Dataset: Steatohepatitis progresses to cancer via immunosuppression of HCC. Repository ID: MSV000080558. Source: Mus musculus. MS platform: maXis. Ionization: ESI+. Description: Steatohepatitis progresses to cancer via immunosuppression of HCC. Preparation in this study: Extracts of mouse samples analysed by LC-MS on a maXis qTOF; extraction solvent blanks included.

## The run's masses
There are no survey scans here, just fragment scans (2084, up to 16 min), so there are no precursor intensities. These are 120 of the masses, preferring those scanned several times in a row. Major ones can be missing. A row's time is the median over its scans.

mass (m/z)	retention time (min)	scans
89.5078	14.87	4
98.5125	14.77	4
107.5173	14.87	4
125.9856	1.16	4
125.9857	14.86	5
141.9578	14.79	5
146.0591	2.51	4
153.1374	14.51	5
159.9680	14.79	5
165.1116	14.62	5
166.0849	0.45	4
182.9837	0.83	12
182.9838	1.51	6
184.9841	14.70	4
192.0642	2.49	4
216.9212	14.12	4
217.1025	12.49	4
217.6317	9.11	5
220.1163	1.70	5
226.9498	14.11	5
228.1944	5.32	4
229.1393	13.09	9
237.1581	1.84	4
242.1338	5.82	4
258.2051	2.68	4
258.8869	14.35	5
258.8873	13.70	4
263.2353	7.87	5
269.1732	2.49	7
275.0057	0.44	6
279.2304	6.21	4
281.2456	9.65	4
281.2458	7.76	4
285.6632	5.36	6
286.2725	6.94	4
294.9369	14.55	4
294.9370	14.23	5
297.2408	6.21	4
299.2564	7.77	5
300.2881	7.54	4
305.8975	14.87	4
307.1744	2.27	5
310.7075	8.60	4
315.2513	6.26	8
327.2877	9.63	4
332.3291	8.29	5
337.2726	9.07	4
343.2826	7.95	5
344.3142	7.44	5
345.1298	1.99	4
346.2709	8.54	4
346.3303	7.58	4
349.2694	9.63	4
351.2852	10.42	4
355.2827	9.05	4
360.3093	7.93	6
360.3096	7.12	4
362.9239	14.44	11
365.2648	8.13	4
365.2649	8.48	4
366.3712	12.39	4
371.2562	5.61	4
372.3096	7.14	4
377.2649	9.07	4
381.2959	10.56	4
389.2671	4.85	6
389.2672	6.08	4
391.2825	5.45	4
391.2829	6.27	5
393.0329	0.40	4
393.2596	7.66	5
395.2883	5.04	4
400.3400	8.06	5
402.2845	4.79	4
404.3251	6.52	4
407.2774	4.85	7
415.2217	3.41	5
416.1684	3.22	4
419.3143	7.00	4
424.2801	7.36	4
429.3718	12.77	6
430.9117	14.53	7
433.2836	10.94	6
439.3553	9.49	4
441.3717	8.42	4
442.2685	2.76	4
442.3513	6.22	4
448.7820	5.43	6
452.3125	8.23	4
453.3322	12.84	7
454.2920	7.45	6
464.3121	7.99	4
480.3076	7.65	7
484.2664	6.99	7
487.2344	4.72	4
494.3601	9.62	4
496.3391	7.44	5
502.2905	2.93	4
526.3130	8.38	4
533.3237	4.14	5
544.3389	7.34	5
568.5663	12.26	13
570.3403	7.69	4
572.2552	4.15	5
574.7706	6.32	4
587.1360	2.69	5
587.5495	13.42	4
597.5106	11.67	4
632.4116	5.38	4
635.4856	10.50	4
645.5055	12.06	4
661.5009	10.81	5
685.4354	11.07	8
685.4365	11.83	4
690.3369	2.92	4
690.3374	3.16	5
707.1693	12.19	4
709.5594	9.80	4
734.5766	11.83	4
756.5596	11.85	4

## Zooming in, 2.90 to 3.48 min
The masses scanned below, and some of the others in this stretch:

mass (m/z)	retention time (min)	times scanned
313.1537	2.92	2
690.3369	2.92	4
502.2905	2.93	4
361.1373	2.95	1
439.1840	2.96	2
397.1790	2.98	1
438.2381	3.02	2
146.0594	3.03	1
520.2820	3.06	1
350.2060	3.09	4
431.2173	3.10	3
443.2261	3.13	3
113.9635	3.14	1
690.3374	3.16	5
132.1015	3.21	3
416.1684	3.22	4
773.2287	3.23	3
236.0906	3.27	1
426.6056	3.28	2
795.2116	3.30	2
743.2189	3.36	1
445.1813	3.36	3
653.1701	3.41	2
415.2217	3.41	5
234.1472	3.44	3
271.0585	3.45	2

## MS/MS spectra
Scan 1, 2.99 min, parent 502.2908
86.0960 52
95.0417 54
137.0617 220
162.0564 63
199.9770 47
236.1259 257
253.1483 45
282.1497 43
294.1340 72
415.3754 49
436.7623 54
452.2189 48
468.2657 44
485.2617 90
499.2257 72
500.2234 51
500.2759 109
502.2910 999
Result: Ion formula probably C27H40N3O6+. A better scan would help confirm this.

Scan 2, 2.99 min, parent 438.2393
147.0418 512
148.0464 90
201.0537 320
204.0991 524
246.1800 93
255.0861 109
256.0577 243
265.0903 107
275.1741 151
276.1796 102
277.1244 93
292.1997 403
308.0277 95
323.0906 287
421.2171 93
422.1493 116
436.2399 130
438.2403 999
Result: Tentatively Dicoumaroyl Spermidine, O=C(C=Cc1ccc(O)cc1)NCCCCNCCCNC(=O)C=Cc1ccc(O)cc1 (C25H31N3O4, [M+H]+). Confidence 0.52.
Assigned peaks:
  438.2403 C25H32N3O4+ precursor
  292.1997 C16H26N3O2+
  275.1741 C16H23N2O2+
  246.1800 C11H24N3O3+
  204.0991 C7H14N3O4+
  201.0537 C12H9O3+
  147.0418 C7H5N3O+•
Ranked candidates for C25H31N3O4 [M+H]+:
  Dicoumaroyl Spermidine, O=C(C=Cc1ccc(O)cc1)NCCCCNCCCNC(=O)C=Cc1ccc(O)cc1: 0.52
  none of these: 0.48

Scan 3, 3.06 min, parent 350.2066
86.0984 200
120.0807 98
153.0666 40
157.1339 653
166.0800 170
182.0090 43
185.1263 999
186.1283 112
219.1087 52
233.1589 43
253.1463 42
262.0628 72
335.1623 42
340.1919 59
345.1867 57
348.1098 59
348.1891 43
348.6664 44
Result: C18H28N3O4+; most likely C18H27N3O4 as [M+H]+. No structure assigned. Some main peaks are unassigned, so the spectrum may be mixed.

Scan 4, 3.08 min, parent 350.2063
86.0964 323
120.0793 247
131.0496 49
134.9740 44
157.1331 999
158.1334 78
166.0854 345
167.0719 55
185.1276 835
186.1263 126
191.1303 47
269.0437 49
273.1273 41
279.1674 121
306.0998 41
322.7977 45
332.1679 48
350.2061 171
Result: [M+H]+ of C18H27N3O4; a weak lead is Ala-Leu-Phe, CC(C)CC(NC(=O)C(C)N)C(=O)NC(Cc1ccccc1)C(=O)O or something close to it. Confidence 0.51.
Assigned peaks:
  350.2061 C18H28N3O4+ precursor
  186.1263 C13H16N+
  185.1276 C9H17N2O2+
  166.0854 C9H12NO2+
  157.1331 C8H17N2O+
  131.0496 C9H7O+
  86.0964 C5H12N+
Ranked candidates for C18H27N3O4 [M+H]+:
  Ala-Leu-Phe, CC(C)CC(NC(=O)C(C)N)C(=O)NC(Cc1ccccc1)C(=O)O: 0.28
  Ala-Ile-Phe, CCC(C)C(NC(=O)C(C)N)C(=O)NC(Cc1ccccc1)C(=O)O: 0.07
  none of these: 0.65

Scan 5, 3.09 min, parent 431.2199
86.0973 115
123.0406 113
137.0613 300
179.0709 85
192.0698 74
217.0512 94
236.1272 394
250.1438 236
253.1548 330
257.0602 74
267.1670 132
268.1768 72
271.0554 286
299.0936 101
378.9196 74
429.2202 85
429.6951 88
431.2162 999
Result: By mass alone: 86.0973 C5H12N+.

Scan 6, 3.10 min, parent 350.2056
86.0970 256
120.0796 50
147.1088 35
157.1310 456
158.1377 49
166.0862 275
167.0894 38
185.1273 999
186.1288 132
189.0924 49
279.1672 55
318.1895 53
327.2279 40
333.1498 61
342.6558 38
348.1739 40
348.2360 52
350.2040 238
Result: C18H28N3O4+; most likely C18H27N3O4 as [M+H]+. No structure assigned. A better scan would help confirm this. Confidence 0.77.
Assigned peaks:
  350.2040 C18H28N3O4+ precursor
  185.1273 C9H17N2O2+
  166.0862 C9H12NO2+
  120.0796 C8H10N+
  86.0970 C5H12N+
Ranked candidates for C18H27N3O4 [M+H]+:
  Ala-Leu-Phe, CC(C)CC(NC(=O)C(C)N)C(=O)NC(Cc1ccccc1)C(=O)O: 0.14
  Ala-Ile-Phe, CCC(C)C(NC(=O)C(C)N)C(=O)NC(Cc1ccccc1)C(=O)O: 0.12
  Leu-Ala-Phe, CC(C)CC(N)C(=O)NC(C)C(=O)NC(Cc1ccccc1)C(=O)O: 0.12
  Ile-Ala-Phe, CCC(C)C(N)C(=O)NC(C)C(=O)NC(Cc1ccccc1)C(=O)O: 0.05
  none of these: 0.57

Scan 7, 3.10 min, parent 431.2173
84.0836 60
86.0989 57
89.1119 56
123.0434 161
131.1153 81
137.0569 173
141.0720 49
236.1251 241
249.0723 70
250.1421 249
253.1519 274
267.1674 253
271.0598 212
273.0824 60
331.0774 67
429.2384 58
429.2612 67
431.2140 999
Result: Ion formula probably C23H31N2O6+. Confidence 0.57.
Assigned peaks:
  431.2140 C23H31N2O6+ precursor
  271.0598 C15H11O5+
  250.1421 C14H20NO3+
  123.0434 C7H7O2+

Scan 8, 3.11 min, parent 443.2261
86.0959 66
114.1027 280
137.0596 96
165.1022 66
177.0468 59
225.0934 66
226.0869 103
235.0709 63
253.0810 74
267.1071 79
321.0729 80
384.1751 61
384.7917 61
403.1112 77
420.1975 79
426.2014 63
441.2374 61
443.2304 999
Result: Precursor loses NH3 to 426.2014. By mass alone: 86.0959 C5H12N+.

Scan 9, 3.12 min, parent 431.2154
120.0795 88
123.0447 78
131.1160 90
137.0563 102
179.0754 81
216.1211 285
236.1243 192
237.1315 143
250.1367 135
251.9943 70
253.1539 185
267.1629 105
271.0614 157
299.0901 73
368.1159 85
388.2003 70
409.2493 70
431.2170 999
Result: By mass alone: 123.0447 C7H7O2+.

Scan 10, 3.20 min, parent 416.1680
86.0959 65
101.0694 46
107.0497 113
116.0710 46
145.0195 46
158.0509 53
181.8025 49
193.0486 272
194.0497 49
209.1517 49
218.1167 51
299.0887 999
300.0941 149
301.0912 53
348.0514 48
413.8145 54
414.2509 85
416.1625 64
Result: Ion formula probably C22H26NO7+. A better scan would help confirm this.

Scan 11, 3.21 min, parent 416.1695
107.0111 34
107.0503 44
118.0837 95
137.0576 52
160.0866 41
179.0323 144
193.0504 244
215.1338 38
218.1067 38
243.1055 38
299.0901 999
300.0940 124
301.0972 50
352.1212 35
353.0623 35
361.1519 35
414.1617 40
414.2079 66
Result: Ion formula probably C22H26NO7+. A better scan would help confirm this. Confidence 0.73.
Assigned peaks:
  299.0901 C17H15O5+
  193.0504 C10H9O4+
Ranked candidates for C22H22O7 [M+NH4]+:
  Isostegane, COc1cc2c(c(OC)c1OC)-c1cc3c(cc1CC1COC(=O)C1C2)OCO3: 0.13
  none of these: 0.87

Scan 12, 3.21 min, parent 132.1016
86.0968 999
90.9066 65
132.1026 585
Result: C6H14NO2+; most likely C6H13NO2 as [M+H]+. No structure assigned. A better scan would help confirm this. Confidence 0.90.
Assigned peaks:
  132.1026 C6H14NO2+ precursor
  86.0968 C5H12N+ (loss of CH2O2)
Ranked candidates for C6H13NO2 [M+H]+:
  Leucine, CC(C)CC(N)C(=O)O: 0.41
  Isoleucine, CCC(C)C(N)C(=O)O: 0.09
  none of these: 0.50

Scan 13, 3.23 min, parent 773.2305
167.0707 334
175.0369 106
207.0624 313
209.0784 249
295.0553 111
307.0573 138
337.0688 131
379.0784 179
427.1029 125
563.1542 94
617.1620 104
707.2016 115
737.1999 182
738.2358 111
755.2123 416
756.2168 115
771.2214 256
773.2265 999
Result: Ion formula probably C37H41O18+. A better scan would help confirm this.

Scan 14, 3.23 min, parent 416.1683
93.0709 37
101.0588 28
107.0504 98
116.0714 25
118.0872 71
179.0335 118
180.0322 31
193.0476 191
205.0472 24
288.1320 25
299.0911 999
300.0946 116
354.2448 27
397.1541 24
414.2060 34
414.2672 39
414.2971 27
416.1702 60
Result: Ion formula probably C22H26NO7+. A better scan would help confirm this. Confidence 0.71.
Assigned peaks:
  416.1702 C22H26NO7+ precursor
  299.0911 C17H15O5+
  179.0335 C9H7O4+
Ranked candidates for C22H22O7 [M+NH4]+:
  Isostegane, COc1cc2c(c(OC)c1OC)-c1cc3c(cc1CC1COC(=O)C1C2)OCO3: 0.13
  none of these: 0.87

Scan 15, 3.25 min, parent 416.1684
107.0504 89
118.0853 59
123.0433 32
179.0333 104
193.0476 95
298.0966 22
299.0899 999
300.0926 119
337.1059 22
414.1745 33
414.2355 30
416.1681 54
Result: Ion formula probably C22H26NO7+. A better scan would help confirm this. Confidence 0.71.
Assigned peaks:
  416.1681 C22H26NO7+ precursor
  299.0899 C17H15O5+
  179.0333 C9H7O4+
Ranked candidates for C22H22O7 [M+NH4]+:
  Isostegane, COc1cc2c(c(OC)c1OC)-c1cc3c(cc1CC1COC(=O)C1C2)OCO3: 0.13
  none of these: 0.87

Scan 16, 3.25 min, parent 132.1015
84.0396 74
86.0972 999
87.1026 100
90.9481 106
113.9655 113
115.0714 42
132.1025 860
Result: [M+H]+ of C6H13NO2; a weak lead is Leucine, CC(C)CC(N)C(=O)O or something close to it. A better scan would help confirm this. Confidence 0.57.
Assigned peaks:
  132.1025 C6H14NO2+ precursor
  86.0972 C5H12N+ (loss of CH2O2)

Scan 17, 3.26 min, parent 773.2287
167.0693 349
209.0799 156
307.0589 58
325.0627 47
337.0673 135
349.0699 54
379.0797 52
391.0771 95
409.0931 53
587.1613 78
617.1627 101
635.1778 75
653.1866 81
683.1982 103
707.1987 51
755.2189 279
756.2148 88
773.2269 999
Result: Ion formula probably C37H41O18+. A better scan would help confirm this. Confidence 0.76.
Assigned peaks:
  773.2269 C37H41O18+ precursor
  755.2189 C37H39O17+ (loss of H2O)
  707.1987 C36H35O15+
  683.1982 C34H35O15+ (loss of C3H6O3)
  653.1866 C33H33O14+
  587.1613 C25H31O16+
  409.0931 C22H17O8+
  379.0797 C21H15O7+
  349.0699 C20H13O6+
  307.0589 C18H11O5+
  209.0799 C11H13O4+
  167.0693 C9H11O3+

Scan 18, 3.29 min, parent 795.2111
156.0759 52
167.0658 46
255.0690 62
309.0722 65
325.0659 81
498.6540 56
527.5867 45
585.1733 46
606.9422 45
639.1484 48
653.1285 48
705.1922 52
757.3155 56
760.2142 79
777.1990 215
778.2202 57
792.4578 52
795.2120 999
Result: Ion formula probably C37H40NaO18+. This ion alone may not settle the call. Confidence 0.61.
Assigned peaks:
  795.2120 C37H40NaO18+ precursor
  777.1990 C37H38NaO17+ (loss of H2O)
  309.0722 C16H14NaO5+

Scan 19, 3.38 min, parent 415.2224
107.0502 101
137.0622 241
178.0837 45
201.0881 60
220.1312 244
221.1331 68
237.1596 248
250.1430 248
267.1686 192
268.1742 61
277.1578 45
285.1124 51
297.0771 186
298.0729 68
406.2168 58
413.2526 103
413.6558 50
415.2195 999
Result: Composition C23H31N2O5+; not identified further. A better scan would help confirm this.

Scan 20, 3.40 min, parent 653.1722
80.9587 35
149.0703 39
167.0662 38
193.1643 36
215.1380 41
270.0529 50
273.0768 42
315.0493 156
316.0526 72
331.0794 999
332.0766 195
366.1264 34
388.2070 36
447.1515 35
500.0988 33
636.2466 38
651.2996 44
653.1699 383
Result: Ion formula probably C29H33O17+. A better scan would help confirm this. Confidence 0.68.
Assigned peaks:
  653.1699 C29H33O17+ precursor
  331.0794 C17H15O7+
  315.0493 C16H11O7+
  273.0768 C15H13O5+

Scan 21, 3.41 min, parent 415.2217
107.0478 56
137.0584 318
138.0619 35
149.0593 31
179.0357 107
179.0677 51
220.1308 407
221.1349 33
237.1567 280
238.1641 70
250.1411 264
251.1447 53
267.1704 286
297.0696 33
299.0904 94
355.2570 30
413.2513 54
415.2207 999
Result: C23H31N2O5+; most likely C23H30N2O5 as [M+H]+. No structure assigned. A better scan would help confirm this. Confidence 0.93.
Assigned peaks:
  415.2207 C23H31N2O5+ precursor
  299.0904 C17H15O5+
  267.1704 C14H23N2O3+
  238.1641 C10H24NO5+
  149.0593 C9H9O2+
Ranked candidates for C23H30N2O5 [M+H]+:
  COc1cc(CCC(=O)NCCCCNC(=O)CCc2ccc(O)cc2)ccc1O (in silico): 0.18
  none of these: 0.82

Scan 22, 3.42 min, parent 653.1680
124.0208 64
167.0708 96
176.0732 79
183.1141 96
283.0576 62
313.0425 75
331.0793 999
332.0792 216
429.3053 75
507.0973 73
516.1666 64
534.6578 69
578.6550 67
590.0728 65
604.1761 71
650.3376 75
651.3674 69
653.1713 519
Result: Ion formula probably C29H33O17+. Confidence 0.61. Class: Flavonoids.
Assigned peaks:
  653.1713 C29H33O17+ precursor
  507.0973 C19H23O16+
  331.0793 C17H15O7+
  167.0708 C9H11O3+
Ranked candidates for C29H32O17 [M+H]+:
  Tricin 7-[rhamnosyl-(1->2)-galacturonide], COc1cc(-c2cc(=O)c3c(O)cc(OC4OC(C(=O)O)C(O)C(O)C4OC4OC(C)C(O)C(O)C4O)cc3o2)cc(OC)c1O: 0.08
  COc1cc(-c2cc(=O)c3c(O)cc(OC4OC(C(=O)O)C(OC5OC(C)C(O)C(O)C5O)C(O)C4O)cc3o2)cc(OC)c1O: 0.03
  none of these: 0.89

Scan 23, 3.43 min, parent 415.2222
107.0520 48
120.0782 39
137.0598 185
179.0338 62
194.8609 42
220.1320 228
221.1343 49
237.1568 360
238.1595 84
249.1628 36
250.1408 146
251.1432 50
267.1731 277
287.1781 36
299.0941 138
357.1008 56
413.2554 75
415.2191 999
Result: C23H31N2O5+; most likely C23H30N2O5 as [M+H]+. No structure assigned. A better scan would help confirm this. Confidence 0.92.
Assigned peaks:
  415.2191 C23H31N2O5+ precursor
  287.1781 C22H23+
  267.1731 C19H23O+
  249.1628 C19H21+
  220.1320 C13H18NO2+
  179.0338 C9H7O4+
  137.0598 C8H9O2+
Ranked candidates for C23H30N2O5 [M+H]+:
  COc1cc(CCC(=O)NCCCCNC(=O)CCc2ccc(O)cc2)ccc1O (in silico): 0.18
  none of these: 0.82

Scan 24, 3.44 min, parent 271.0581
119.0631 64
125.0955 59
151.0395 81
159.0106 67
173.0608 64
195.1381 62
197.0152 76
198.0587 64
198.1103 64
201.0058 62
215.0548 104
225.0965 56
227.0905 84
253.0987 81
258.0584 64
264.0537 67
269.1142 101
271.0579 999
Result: Ion formula probably C15H11O5+. A better scan would help confirm this.

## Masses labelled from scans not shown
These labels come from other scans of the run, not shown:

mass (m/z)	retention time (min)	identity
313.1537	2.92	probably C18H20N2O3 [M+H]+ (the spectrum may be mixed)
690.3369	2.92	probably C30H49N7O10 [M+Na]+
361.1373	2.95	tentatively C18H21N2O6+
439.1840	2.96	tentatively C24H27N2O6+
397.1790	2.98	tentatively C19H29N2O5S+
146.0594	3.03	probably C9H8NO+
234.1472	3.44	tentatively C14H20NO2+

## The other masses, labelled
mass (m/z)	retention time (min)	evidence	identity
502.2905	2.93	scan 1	tentatively C27H40N3O6+
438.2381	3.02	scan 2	tentatively Dicoumaroyl Spermidine, C25H31N3O4 [M+H]+
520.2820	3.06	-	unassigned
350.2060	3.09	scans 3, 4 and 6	tentatively Ala-Leu-Phe or an isomer, C18H27N3O4 [M+H]+
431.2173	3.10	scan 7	tentatively C23H31N2O6+
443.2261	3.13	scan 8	unassigned
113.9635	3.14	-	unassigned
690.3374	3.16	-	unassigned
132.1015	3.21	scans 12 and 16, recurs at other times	tentatively Leucine or an isomer, C6H13NO2 [M+H]+ (perhaps background, or a peak's tail)
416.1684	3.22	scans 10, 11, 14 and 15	tentatively C22H26NO7+
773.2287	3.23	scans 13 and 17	tentatively C37H41O18+
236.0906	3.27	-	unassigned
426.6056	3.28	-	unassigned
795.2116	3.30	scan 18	tentatively C37H40NaO18+
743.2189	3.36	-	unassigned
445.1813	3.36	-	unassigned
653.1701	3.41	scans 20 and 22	tentatively C29H33O17+
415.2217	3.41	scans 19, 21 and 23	probably C23H30N2O5 [M+H]+
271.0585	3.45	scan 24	tentatively C15H11O5+